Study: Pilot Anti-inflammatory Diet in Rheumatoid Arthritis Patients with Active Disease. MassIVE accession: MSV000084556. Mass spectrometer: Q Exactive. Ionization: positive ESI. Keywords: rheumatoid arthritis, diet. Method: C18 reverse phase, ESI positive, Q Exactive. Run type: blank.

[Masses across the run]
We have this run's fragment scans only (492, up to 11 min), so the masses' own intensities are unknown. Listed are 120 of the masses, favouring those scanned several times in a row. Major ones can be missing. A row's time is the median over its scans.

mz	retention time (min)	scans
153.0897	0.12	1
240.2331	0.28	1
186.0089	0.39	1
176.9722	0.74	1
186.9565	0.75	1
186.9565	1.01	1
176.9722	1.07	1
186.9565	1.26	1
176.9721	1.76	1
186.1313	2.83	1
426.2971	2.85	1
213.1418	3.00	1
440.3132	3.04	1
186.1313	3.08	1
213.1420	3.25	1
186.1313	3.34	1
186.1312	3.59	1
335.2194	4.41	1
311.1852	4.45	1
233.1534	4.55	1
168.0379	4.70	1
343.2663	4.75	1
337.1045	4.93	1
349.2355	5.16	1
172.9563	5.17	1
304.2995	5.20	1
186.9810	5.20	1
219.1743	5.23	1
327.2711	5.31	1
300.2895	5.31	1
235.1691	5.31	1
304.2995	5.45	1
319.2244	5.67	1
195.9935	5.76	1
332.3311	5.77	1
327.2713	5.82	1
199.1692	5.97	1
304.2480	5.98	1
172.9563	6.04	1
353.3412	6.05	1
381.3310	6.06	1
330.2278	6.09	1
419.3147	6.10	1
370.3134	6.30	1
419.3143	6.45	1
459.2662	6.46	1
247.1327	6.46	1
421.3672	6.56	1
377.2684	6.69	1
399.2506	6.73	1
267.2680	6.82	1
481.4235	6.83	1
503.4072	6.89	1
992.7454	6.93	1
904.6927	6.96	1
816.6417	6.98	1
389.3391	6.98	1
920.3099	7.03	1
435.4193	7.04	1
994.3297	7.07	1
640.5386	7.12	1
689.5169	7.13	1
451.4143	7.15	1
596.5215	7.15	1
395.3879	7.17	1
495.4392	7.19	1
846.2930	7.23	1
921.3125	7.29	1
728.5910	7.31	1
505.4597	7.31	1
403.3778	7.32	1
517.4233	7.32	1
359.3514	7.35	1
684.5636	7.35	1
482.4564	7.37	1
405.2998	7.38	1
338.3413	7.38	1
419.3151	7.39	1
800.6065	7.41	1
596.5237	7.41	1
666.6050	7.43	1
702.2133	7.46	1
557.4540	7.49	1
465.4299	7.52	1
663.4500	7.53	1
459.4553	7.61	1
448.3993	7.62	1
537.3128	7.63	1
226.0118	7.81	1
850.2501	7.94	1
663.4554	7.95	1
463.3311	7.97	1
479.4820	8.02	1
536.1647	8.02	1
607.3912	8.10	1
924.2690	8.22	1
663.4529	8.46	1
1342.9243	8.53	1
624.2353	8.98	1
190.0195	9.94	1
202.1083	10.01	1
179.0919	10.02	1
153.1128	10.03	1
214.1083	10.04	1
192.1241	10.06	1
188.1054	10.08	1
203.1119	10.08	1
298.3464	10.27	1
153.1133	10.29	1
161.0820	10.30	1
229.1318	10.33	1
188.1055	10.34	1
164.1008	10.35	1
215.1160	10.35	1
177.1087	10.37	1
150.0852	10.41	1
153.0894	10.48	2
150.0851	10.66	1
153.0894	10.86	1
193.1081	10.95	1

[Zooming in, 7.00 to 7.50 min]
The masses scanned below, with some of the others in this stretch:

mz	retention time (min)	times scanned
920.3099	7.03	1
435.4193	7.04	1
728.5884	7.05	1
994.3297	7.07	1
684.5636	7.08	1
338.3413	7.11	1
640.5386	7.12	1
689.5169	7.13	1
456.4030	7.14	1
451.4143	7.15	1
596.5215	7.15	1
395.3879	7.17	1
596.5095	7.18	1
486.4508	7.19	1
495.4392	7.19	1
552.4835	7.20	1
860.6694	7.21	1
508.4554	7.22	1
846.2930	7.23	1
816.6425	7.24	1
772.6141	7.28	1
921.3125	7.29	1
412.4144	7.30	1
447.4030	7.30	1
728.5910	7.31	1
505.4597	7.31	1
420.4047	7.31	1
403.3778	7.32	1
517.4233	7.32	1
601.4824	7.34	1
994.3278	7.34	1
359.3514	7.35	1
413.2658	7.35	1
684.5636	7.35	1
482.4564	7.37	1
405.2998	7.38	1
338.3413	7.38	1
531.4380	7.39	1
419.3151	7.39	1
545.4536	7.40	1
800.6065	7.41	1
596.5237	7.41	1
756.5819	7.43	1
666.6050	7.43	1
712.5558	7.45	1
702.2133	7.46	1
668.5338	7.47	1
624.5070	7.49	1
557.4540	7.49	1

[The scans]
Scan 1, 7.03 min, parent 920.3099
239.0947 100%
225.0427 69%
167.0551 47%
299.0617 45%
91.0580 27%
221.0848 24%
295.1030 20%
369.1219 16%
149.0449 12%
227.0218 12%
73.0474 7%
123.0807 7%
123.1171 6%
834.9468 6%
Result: Likely siloxane background ion.

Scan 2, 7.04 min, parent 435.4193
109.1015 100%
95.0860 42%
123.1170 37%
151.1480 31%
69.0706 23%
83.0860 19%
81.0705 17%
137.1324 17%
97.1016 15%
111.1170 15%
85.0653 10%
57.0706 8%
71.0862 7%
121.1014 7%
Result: Ion formula C29H55O2+; adduct and structure open.
Peak formulas, by exact mass: 151.1480 C11H19+; 137.1324 C10H17+; 123.1170 C9H15+; 121.1014 C9H13+; 111.1170 C8H15+; 109.1015 C8H13+; 97.1016 C7H13+; 95.0860 C7H11+; 85.0653 C5H9O+; 83.0860 C6H11+; 81.0705 C6H9+; 71.0862 C5H11+; 69.0706 C5H9+; 57.0706 C4H9+

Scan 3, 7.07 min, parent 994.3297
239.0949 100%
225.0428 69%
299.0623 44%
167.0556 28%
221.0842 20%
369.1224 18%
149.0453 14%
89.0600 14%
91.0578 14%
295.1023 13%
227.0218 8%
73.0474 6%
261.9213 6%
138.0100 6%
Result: Likely siloxane background ion.

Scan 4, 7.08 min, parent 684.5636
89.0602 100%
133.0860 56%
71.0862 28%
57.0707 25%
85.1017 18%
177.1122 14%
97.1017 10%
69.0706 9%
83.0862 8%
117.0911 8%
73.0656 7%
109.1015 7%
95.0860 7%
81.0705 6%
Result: [M+NH4]+ of C36H74O10; a weak lead is CCCCCCCCCCCCCCCCCCOCCOCCOCCOCCOCCOCCOCCOCCOCCO or something close to it.
Peak formulas, by exact mass: 117.0911 C6H13O2+; 109.1015 C8H13+; 97.1017 C7H13+; 95.0860 C7H11+; 85.1017 C6H13+; 83.0862 C6H11+; 81.0705 C6H9+; 73.0656 C4H9O+; 71.0862 C5H11+; 69.0706 C5H9+; 57.0707 C4H9+

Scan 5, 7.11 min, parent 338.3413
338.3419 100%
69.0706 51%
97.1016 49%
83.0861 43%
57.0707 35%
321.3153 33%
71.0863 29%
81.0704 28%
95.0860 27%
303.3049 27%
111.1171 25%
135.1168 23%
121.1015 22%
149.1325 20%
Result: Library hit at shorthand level: FA 22:1 amide | C22H43NO | [M+H]+.
Peak formulas, by exact mass: 338.3419 C22H44NO+ (precursor); 321.3153 C22H41O+; 303.3049 C22H39+; 149.1325 C11H17+; 135.1168 C10H15+; 121.1015 C9H13+; 111.1171 C8H15+; 97.1016 C7H13+; 95.0860 C7H11+; 83.0861 C6H11+; 81.0704 C6H9+; 71.0863 C5H11+; 69.0706 C5H9+; 57.0707 C4H9+

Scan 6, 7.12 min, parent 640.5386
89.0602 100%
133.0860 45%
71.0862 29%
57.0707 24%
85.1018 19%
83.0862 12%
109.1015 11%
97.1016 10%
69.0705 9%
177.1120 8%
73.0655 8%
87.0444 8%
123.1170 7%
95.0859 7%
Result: [M+NH4]+ of C34H70O9; a weak lead is CCCCCCCCCCCCCCCCCCOCCOCCOCCOCCOCCOCCOCCOCCO or something close to it. Class: Organooxygen compounds.
Peak formulas, by exact mass: 123.1170 C9H15+; 109.1015 C8H13+; 97.1016 C7H13+; 95.0859 C7H11+; 87.0444 C4H7O2+; 85.1018 C6H13+; 83.0862 C6H11+; 73.0655 C4H9O+; 71.0862 C5H11+; 69.0705 C5H9+; 57.0707 C4H9+

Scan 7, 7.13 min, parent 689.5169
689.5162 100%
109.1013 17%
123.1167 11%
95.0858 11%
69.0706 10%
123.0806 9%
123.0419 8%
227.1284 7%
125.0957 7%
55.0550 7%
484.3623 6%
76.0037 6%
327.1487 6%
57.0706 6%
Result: Comes out with scan 4, and together they fit one molecule, C36H74O10, as [M+NH4]+ there and [M+Na]+ here. [M+Na]+ of C36H74O10; a weak lead is CCCCCCCCCCCCCCCCCCOCCOCCOCCOCCOCCOCCOCCOCCOCCO or something close to it. Class: Organooxygen compounds. This ion alone may not settle the call.
Peak formulas, by exact mass: 689.5162 C36H74NaO10+ (precursor); 227.1284 C12H19O4+; 125.0957 C8H13O+; 123.1167 C9H15+; 123.0806 C8H11O+; 109.1013 C8H13+; 95.0858 C7H11+; 69.0706 C5H9+; 57.0706 C4H9+; 55.0550 C4H7+

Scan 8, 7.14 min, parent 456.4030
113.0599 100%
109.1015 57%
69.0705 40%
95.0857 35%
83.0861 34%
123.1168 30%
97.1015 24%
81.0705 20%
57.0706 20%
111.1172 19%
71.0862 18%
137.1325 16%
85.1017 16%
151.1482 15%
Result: Tentative formulas, best first: C27H54NO4+ 0.54. If C27H54NO4+: peaks explained: 151.1482 C11H19+, 137.1325 C10H17+, 123.1168 C9H15+, 113.0599 C6H9O2+, 111.1172 C8H15+, 109.1015 C8H13+, 97.1015 C7H13+, 95.0857 C7H11+, 85.1017 C6H13+, 83.0861 C6H11+, 81.0705 C6H9+, 71.0862 C5H11+, 69.0705 C5H9+, 57.0706 C4H9+.

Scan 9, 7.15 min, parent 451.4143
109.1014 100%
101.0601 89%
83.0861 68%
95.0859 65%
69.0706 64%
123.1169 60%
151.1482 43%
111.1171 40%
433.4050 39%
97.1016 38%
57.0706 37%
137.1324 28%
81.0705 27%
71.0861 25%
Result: Ion formula C29H55O3+; adduct and structure open.
Peak formulas, by exact mass: 433.4050 C29H53O2+; 151.1482 C11H19+; 137.1324 C10H17+; 123.1169 C9H15+; 111.1171 C8H15+; 109.1014 C8H13+; 101.0601 C5H9O2+; 97.1016 C7H13+; 95.0859 C7H11+; 83.0861 C6H11+; 81.0705 C6H9+; 71.0861 C5H11+; 69.0706 C5H9+; 57.0706 C4H9+

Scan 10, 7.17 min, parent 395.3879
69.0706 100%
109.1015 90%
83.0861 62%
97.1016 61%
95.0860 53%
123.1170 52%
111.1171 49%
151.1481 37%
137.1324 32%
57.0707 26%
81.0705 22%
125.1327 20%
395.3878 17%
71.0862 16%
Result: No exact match. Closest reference: FA 22:1 ([M+H]+ 339.3258), shifted by +56.0626 (+C4H8). So [M+H]+ of C26H50O2. Suggests C4H8 more (longer chain). The link is tentative.
Peak formulas, by exact mass: 395.3878 C26H51O2+ (precursor); 151.1481 C11H19+; 137.1324 C10H17+; 125.1327 C9H17+; 123.1170 C9H15+; 111.1171 C8H15+; 109.1015 C8H13+; 97.1016 C7H13+; 95.0860 C7H11+; 83.0861 C6H11+; 81.0705 C6H9+; 71.0862 C5H11+; 69.0706 C5H9+; 57.0707 C4H9+

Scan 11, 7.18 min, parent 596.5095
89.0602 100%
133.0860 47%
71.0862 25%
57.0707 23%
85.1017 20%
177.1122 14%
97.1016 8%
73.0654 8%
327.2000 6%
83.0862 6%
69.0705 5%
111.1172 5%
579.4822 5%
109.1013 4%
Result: [M+NH4]+ of C32H66O8; a weak lead is CCCCCCCCCCCCCCCCCCOCCOCCOCCOCCOCCOCCOCCO or something close to it.
Peak formulas, by exact mass: 579.4822 C32H67O8+; 111.1172 C8H15+; 109.1013 C8H13+; 97.1016 C7H13+; 85.1017 C6H13+; 83.0862 C6H11+; 73.0654 C4H9O+; 71.0862 C5H11+; 69.0705 C5H9+; 57.0707 C4H9+

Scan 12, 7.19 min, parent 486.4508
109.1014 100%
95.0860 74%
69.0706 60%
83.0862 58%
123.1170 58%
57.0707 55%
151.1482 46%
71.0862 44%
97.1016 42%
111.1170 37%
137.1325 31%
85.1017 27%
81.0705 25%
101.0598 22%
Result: Tentative formulas, best first: C29H60NO4+ 0.88. If C29H60NO4+: assigned ions: 151.1482 C11H19+, 137.1325 C10H17+, 123.1170 C9H15+, 111.1170 C8H15+, 109.1014 C8H13+, 101.0598 C5H9O2+, 97.1016 C7H13+, 95.0860 C7H11+, 85.1017 C6H13+, 83.0862 C6H11+, 81.0705 C6H9+, 71.0862 C5H11+, 69.0706 C5H9+, 57.0707 C4H9+.

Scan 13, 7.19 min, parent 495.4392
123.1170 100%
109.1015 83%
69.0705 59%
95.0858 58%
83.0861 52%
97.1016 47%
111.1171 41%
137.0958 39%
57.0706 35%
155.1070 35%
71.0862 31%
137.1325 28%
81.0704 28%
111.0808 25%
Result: Level 4: C31H58O4 | [M+H]+.
Peak formulas, by exact mass: 155.1070 C9H15O2+; 137.1325 C10H17+; 137.0958 C9H13O+; 123.1170 C9H15+; 111.1171 C8H15+; 111.0808 C7H11O+; 109.1015 C8H13+; 97.1016 C7H13+; 95.0858 C7H11+; 83.0861 C6H11+; 81.0704 C6H9+; 71.0862 C5H11+; 69.0705 C5H9+; 57.0706 C4H9+

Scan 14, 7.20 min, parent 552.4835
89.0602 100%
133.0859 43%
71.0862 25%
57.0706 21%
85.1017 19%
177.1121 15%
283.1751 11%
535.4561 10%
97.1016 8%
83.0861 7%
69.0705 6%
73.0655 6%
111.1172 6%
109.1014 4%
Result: [M+NH4]+ of C30H62O7; a weak lead is CCCCCCCCCCCCCCCCCCOCCOCCOCCOCCOCCOCCO or something close to it.
Peak formulas, by exact mass: 535.4561 C30H63O7+; 283.1751 C12H27O7+; 111.1172 C8H15+; 109.1014 C8H13+; 97.1016 C7H13+; 85.1017 C6H13+; 83.0861 C6H11+; 73.0655 C4H9O+; 71.0862 C5H11+; 69.0705 C5H9+; 57.0706 C4H9+

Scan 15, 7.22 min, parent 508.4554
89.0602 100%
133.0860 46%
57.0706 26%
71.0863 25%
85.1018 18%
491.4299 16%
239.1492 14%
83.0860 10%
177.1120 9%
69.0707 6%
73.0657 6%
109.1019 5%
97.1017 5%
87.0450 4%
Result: Likely formula C28H58O6 ([M+NH4]+, ion C28H62NO6+). Class: Organooxygen compounds.
Possible structures for C28H58O6 [M+NH4]+ (probability): 2-[2-[2-[2-(2-octadecoxyethoxy)ethoxy]ethoxy]ethoxy]ethanol, CCCCCCCCCCCCCCCCCCOCCOCCOCCOCCOCCO 0.49; something else 0.51
Peak formulas, by exact mass: 491.4299 C28H59O6+; 239.1492 C10H23O6+; 109.1019 C8H13+; 97.1017 C7H13+; 87.0450 C4H7O2+; 85.1018 C6H13+; 83.0860 C6H11+; 73.0657 C4H9O+; 71.0863 C5H11+; 69.0707 C5H9+; 57.0706 C4H9+

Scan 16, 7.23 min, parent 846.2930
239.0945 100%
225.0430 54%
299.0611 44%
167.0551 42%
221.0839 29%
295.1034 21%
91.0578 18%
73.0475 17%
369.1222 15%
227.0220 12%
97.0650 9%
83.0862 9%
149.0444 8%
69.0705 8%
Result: Likely siloxane background ion.

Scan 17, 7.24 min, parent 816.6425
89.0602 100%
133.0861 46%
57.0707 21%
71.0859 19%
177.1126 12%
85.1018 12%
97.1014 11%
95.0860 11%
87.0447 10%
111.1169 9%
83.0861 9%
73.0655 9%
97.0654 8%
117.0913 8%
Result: Likely formula C42H86O13 ([M+NH4]+, ion C42H90NO13+).
Possible structures for C42H86O13 [M+NH4]+ (probability): CCCCCCCCCCCCCCCCCCOCCOCCOCCOCCOCCOCCOCCOCCOCCOCCOCCOCCO 0.49; something else 0.51
Peak formulas, by exact mass: 177.1126 C8H17O4+; 133.0861 C6H13O3+; 117.0913 C6H13O2+; 111.1169 C8H15+; 97.1014 C7H13+; 97.0654 C6H9O+; 95.0860 C7H11+; 89.0602 C4H9O2+; 87.0447 C4H7O2+; 85.1018 C6H13+; 83.0861 C6H11+; 73.0655 C4H9O+; 71.0859 C5H11+; 57.0707 C4H9+

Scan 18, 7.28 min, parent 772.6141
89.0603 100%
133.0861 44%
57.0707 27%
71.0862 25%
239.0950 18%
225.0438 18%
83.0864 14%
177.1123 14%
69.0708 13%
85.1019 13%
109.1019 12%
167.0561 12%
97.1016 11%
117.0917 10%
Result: [M+NH4]+ of C40H82O12; a weak lead is CCCCCCCCCCCCCCCCCCOCCOCCOCCOCCOCCOCCOCCOCCOCCOCCOCCO or something close to it.
Peak formulas, by exact mass: 177.1123 C8H17O4+; 167.0561 C5H11O6+; 133.0861 C6H13O3+; 117.0917 C6H13O2+; 109.1019 C8H13+; 97.1016 C7H13+; 89.0603 C4H9O2+; 85.1019 C6H13+; 83.0864 C6H11+; 71.0862 C5H11+; 69.0708 C5H9+; 57.0707 C4H9+

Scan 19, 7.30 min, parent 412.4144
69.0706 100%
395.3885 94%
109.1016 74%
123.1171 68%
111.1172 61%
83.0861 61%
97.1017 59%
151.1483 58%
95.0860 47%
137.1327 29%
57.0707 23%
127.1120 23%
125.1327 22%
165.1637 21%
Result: Likely formula C26H50O2 ([M+NH4]+, ion C26H54NO2+).
Peak formulas, by exact mass: 395.3885 C26H51O2+; 165.1637 C12H21+; 151.1483 C11H19+; 137.1327 C10H17+; 127.1120 C8H15O+; 125.1327 C9H17+; 123.1171 C9H15+; 111.1172 C8H15+; 109.1016 C8H13+; 97.1017 C7H13+; 95.0860 C7H11+; 83.0861 C6H11+; 69.0706 C5H9+; 57.0707 C4H9+

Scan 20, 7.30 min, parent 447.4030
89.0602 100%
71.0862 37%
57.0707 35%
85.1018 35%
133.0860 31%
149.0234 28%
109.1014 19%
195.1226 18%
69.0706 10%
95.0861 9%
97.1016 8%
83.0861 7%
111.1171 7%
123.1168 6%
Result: [M+H]+ of C26H54O5; a weak lead is 2-[2-[2-(2-octadecoxyethoxy)ethoxy]ethoxy]ethanol, CCCCCCCCCCCCCCCCCCOCCOCCOCCOCCO or something close to it.
Peak formulas, by exact mass: 195.1226 C8H19O5+; 123.1168 C9H15+; 111.1171 C8H15+; 109.1014 C8H13+; 97.1016 C7H13+; 95.0861 C7H11+; 85.1018 C6H13+; 83.0861 C6H11+; 71.0862 C5H11+; 69.0706 C5H9+; 57.0707 C4H9+

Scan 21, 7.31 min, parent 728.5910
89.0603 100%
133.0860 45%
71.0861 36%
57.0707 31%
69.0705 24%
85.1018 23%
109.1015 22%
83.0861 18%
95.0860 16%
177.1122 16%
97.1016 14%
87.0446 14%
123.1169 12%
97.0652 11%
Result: [M+NH4]+ of C38H78O11; a weak lead is CCCCCCCCCCCCCCCCCCOCCOCCOCCOCCOCCOCCOCCOCCOCCOCCO or something close to it. Class: Organooxygen compounds.
Peak formulas, by exact mass: 123.1169 C9H15+; 109.1015 C8H13+; 97.1016 C7H13+; 97.0652 C6H9O+; 95.0860 C7H11+; 87.0446 C4H7O2+; 85.1018 C6H13+; 83.0861 C6H11+; 71.0861 C5H11+; 69.0705 C5H9+; 57.0707 C4H9+

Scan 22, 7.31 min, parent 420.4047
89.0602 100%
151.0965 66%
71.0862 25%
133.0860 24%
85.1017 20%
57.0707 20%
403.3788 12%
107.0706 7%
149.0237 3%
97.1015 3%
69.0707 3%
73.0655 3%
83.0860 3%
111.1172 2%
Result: Likely formula C24H50O4 ([M+NH4]+, ion C24H54NO4+). Class: Organooxygen compounds.
Possible structures for C24H50O4 [M+NH4]+ (probability): 2-[2-(2-octadecoxyethoxy)ethoxy]ethanol, CCCCCCCCCCCCCCCCCCOCCOCCOCCO 0.46; CC(C)CCCCCCCCCCCCCCCOCCOCCOCCO (in silico) 0.06; something else 0.48
Peak formulas, by exact mass: 403.3788 C24H51O4+; 151.0965 C6H15O4+; 107.0706 C4H11O3+; 85.1017 C6H13+; 71.0862 C5H11+; 57.0707 C4H9+

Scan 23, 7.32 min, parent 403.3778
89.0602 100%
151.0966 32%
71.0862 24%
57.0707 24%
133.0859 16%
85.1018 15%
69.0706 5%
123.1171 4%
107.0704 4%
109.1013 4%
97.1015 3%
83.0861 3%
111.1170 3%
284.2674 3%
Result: Appears at about the same time as scan 22, and the two masses fit one molecule, C24H50O4, as [M+NH4]+ there and [M+H]+ here. [M+H]+ of C24H50O4; probably 2-[2-(2-octadecoxyethoxy)ethoxy]ethanol, CCCCCCCCCCCCCCCCCCOCCOCCOCCO or a near isomer.
Peak formulas, by exact mass: 151.0966 C6H15O4+; 123.1171 C9H15+; 85.1018 C6H13+; 71.0862 C5H11+; 69.0706 C5H9+; 57.0707 C4H9+

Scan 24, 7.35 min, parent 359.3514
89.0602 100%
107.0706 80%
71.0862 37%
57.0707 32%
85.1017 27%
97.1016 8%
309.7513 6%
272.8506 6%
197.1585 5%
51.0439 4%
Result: Likely formula C22H46O3 ([M+H]+, ion C22H47O3+). Class: Organooxygen compounds.
Peak formulas, by exact mass: 107.0706 C4H11O3+; 97.1016 C7H13+; 85.1017 C6H13+; 71.0862 C5H11+; 57.0707 C4H9+

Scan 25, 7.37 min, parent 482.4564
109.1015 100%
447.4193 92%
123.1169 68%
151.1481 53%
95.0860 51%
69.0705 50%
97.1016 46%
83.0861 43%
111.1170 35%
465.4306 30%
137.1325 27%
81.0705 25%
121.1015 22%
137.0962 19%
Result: Ion formula C30H60NO3+; adduct and structure open.
Peak formulas, by exact mass: 465.4306 C30H57O3+; 447.4193 C30H55O2+; 151.1481 C11H19+; 137.1325 C10H17+; 137.0962 C9H13O+; 123.1169 C9H15+; 121.1015 C9H13+; 111.1170 C8H15+; 109.1015 C8H13+; 97.1016 C7H13+; 95.0860 C7H11+; 83.0861 C6H11+; 81.0705 C6H9+; 69.0705 C5H9+

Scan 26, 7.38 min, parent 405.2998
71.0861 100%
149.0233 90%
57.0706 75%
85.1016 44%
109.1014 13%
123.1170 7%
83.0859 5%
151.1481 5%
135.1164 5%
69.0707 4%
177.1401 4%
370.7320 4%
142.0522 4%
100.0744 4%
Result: Ion formula C25H41O4+; adduct and structure open.
Peak formulas, by exact mass: 151.1481 C11H19+; 149.0233 C8H5O3+; 135.1164 C10H15+; 123.1170 C9H15+; 109.1014 C8H13+; 85.1016 C6H13+; 83.0859 C6H11+; 71.0861 C5H11+; 69.0707 C5H9+; 57.0706 C4H9+

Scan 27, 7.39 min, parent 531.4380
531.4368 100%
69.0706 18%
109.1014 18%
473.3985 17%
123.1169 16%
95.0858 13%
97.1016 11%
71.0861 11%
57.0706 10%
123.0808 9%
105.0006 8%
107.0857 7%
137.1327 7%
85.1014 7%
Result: Low-mass fragments fit 137.1327 C10H17+, 123.1169 C9H15+, 123.0808 C8H11O+, 109.1014 C8H13+, 107.0857 C8H11+, 97.1016 C7H13+, 95.0858 C7H11+, 85.1014 C6H13+, 71.0861 C5H11+, 69.0706 C5H9+, 57.0706 C4H9+. Tentative formulas, best first: C34H59O4+ 0.36; C32H60NaO4+ 0.11.

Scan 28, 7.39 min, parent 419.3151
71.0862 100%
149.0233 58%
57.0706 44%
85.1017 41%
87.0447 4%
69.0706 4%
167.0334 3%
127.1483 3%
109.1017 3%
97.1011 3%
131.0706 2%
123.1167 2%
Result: Likely formula C26H42O4 ([M+H]+, ion C26H43O4+). Class: Benzene and substituted derivatives.
Peak formulas, by exact mass: 149.0233 C8H5O3+; 87.0447 C4H7O2+; 85.1017 C6H13+; 71.0862 C5H11+; 69.0706 C5H9+; 57.0706 C4H9+

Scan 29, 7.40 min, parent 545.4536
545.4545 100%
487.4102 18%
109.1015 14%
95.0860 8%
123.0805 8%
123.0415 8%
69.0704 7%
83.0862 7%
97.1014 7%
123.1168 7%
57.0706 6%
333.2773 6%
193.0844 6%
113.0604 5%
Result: Low-mass fragments fit 123.1168 C9H15+, 123.0805 C8H11O+, 113.0604 C6H9O2+, 109.1015 C8H13+, 97.1014 C7H13+, 95.0860 C7H11+, 83.0862 C6H11+, 69.0704 C5H9+, 57.0706 C4H9+.

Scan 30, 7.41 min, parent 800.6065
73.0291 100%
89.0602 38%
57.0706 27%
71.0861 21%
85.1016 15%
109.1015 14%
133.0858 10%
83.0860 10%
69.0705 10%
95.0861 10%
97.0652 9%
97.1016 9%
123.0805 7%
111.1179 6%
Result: Low-mass fragments fit 123.0805 C8H11O+, 109.1015 C8H13+, 97.1016 C7H13+, 97.0652 C6H9O+, 95.0861 C7H11+, 89.0602 C4H9O2+, 85.1016 C6H13+, 83.0860 C6H11+, 73.0291 C3H5O2+, 71.0861 C5H11+, 69.0705 C5H9+, 57.0706 C4H9+. Commonly read as 89.0602 (polyethylene glycol unit), though other structures fit.

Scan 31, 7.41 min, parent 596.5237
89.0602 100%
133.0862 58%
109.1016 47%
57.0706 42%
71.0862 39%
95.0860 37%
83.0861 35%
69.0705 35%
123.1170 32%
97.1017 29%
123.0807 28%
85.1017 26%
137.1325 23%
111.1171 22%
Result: Low-mass fragments fit 137.1325 C10H17+, 133.0862 C6H13O3+, 123.1170 C9H15+, 123.0807 C8H11O+, 111.1171 C8H15+, 109.1016 C8H13+, 97.1017 C7H13+, 95.0860 C7H11+, 89.0602 C4H9O2+, 85.1017 C6H13+, 83.0861 C6H11+, 71.0862 C5H11+, 69.0705 C5H9+, 57.0706 C4H9+. Commonly read as 133.0862 (polyethylene glycol unit), 89.0602 (polyethylene glycol unit), though other structures fit.

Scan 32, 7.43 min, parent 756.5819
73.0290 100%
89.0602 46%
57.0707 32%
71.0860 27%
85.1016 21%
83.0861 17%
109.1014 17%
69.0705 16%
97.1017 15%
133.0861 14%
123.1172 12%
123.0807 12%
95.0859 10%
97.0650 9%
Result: Low-mass fragments fit 133.0861 C6H13O3+, 123.1172 C9H15+, 123.0807 C8H11O+, 109.1014 C8H13+, 97.1017 C7H13+, 97.0650 C6H9O+, 95.0859 C7H11+, 89.0602 C4H9O2+, 85.1016 C6H13+, 83.0861 C6H11+, 73.0290 C3H5O2+, 71.0860 C5H11+, 69.0705 C5H9+. Commonly read as 89.0602 (polyethylene glycol unit), though other structures fit.

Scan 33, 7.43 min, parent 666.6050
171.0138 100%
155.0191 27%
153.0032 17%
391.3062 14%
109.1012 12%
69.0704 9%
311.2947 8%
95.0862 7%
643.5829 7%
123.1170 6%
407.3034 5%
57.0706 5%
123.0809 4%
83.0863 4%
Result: Low-mass fragments fit 123.1170 C9H15+, 109.1012 C8H13+, 95.0862 C7H11+, 69.0704 C5H9+.

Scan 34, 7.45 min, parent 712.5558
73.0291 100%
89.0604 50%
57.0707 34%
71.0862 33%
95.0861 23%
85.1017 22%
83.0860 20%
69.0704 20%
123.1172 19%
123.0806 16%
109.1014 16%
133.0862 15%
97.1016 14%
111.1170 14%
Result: Likely formula C37H74O11 ([M+NH4]+, ion C37H78NO11+).
Possible structures for C37H74O11 [M+NH4]+ (probability): CCCCCCCCCCCCCCCCCCOCCOCCOCCOCCOCCOCCOCCOCCOCCC(=O)O 0.11; something else 0.89
Peak formulas, by exact mass: 123.1172 C9H15+; 123.0806 C8H11O+; 111.1170 C8H15+; 109.1014 C8H13+; 97.1016 C7H13+; 95.0861 C7H11+; 85.1017 C6H13+; 83.0860 C6H11+; 73.0291 C3H5O2+; 71.0862 C5H11+; 69.0704 C5H9+; 57.0707 C4H9+

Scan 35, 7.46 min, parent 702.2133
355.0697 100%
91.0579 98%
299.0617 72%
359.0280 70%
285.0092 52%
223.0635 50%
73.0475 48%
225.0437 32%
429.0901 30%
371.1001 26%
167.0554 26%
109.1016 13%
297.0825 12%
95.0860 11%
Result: Likely siloxane background ion.

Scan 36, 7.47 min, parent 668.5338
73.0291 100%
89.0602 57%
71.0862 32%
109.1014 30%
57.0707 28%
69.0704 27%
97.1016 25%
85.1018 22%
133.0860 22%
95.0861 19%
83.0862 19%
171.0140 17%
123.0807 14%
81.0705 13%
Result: Low-mass fragments fit 133.0860 C6H13O3+, 123.0807 C8H11O+, 109.1014 C8H13+, 97.1016 C7H13+, 95.0861 C7H11+, 89.0602 C4H9O2+, 85.1018 C6H13+, 83.0862 C6H11+, 81.0705 C6H9+, 73.0291 C3H5O2+, 71.0862 C5H11+, 69.0704 C5H9+. Commonly read as 133.0860 (polyethylene glycol unit), 89.0602 (polyethylene glycol unit), though other structures fit.

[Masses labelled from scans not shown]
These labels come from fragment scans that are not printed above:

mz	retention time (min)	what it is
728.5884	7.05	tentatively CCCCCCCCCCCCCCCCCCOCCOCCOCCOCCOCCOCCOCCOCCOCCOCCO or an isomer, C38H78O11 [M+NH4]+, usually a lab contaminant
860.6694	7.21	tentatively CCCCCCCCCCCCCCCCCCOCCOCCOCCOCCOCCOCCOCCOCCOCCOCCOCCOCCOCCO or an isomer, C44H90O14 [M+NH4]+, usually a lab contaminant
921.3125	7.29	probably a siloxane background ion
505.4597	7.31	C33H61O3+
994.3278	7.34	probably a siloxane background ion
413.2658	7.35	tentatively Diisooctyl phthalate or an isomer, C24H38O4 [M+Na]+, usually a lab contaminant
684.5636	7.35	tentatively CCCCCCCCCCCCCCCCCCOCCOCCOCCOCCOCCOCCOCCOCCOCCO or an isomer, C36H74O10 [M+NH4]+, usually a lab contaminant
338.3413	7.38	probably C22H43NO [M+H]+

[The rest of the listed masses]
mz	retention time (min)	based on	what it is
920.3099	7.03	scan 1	probably a siloxane background ion
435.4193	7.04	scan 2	C29H55O2+
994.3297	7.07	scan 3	probably a siloxane background ion
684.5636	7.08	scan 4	tentatively CCCCCCCCCCCCCCCCCCOCCOCCOCCOCCOCCOCCOCCOCCOCCO or an isomer, C36H74O10 [M+NH4]+, usually a lab contaminant
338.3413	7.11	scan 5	putatively FA 22:1 amide, C22H43NO [M+H]+, usually a lab contaminant
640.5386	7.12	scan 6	tentatively CCCCCCCCCCCCCCCCCCOCCOCCOCCOCCOCCOCCOCCOCCO or an isomer, C34H70O9 [M+NH4]+, usually a lab contaminant
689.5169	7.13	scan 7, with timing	probably [M+Na]+ of the molecule that gives 684.5636 (C36H74O10), usually a lab contaminant
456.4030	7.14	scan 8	unknown
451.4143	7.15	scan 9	C29H55O3+
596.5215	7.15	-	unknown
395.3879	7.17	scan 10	probably C26H50O2 [M+H]+
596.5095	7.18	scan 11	tentatively CCCCCCCCCCCCCCCCCCOCCOCCOCCOCCOCCOCCOCCO or an isomer, C32H66O8 [M+NH4]+, usually a lab contaminant
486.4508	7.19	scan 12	unknown
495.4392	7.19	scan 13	probably C31H58O4 [M+H]+
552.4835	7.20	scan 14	tentatively CCCCCCCCCCCCCCCCCCOCCOCCOCCOCCOCCOCCO or an isomer, C30H62O7 [M+NH4]+, usually a lab contaminant
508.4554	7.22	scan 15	probably C28H58O6 [M+NH4]+
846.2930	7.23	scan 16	probably a siloxane background ion
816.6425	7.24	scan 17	probably C42H86O13 [M+NH4]+, in a PEG-type series, so probably a contaminant
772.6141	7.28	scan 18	tentatively CCCCCCCCCCCCCCCCCCOCCOCCOCCOCCOCCOCCOCCOCCOCCOCCOCCO or an isomer, C40H82O12 [M+NH4]+, usually a lab contaminant
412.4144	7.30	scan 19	probably C26H50O2 [M+NH4]+
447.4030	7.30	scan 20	tentatively 2-[2-[2-(2-octadecoxyethoxy)ethoxy]ethoxy]ethanol or an isomer, C26H54O5 [M+H]+, usually a lab contaminant
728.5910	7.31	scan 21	tentatively CCCCCCCCCCCCCCCCCCOCCOCCOCCOCCOCCOCCOCCOCCOCCOCCO or an isomer, C38H78O11 [M+NH4]+, usually a lab contaminant
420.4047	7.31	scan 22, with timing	probably [M+NH4]+ of the molecule that gives 403.3778 (likely 2-[2-(2-octadecoxyethoxy)ethoxy]ethanol or an isomer), usually a lab contaminant
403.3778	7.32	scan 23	likely 2-[2-(2-octadecoxyethoxy)ethoxy]ethanol or an isomer, C24H50O4 [M+H]+, usually a lab contaminant
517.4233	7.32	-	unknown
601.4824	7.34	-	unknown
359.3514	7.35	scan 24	probably C22H46O3 [M+H]+
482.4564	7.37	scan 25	C30H60NO3+
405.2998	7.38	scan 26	C25H41O4+
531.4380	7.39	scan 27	unknown
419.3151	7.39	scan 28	probably C26H42O4 [M+H]+
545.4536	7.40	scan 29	unknown
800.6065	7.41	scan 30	unknown
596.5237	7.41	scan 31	unknown
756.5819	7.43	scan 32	unknown
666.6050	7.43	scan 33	unknown
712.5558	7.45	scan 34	probably C37H74O11 [M+NH4]+
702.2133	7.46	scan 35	probably a siloxane background ion
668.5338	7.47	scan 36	unknown
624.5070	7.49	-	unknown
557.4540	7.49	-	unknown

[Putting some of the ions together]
- At 7.08 min, 2 masses probably come from one molecule, tentatively CCCCCCCCCCCCCCCCCCOCCOCCOCCOCCOCCOCCOCCOCCOCCO or an isomer (C36H74O10), usually a lab contaminant: 684.5636 [M+NH4]+ and 689.5169 [M+Na]+.
- At 7.32 min, 2 masses probably come from one molecule, likely 2-[2-(2-octadecoxyethoxy)ethoxy]ethanol or an isomer (C24H50O4), usually a lab contaminant: 403.3778 [M+H]+ and 420.4047 [M+NH4]+.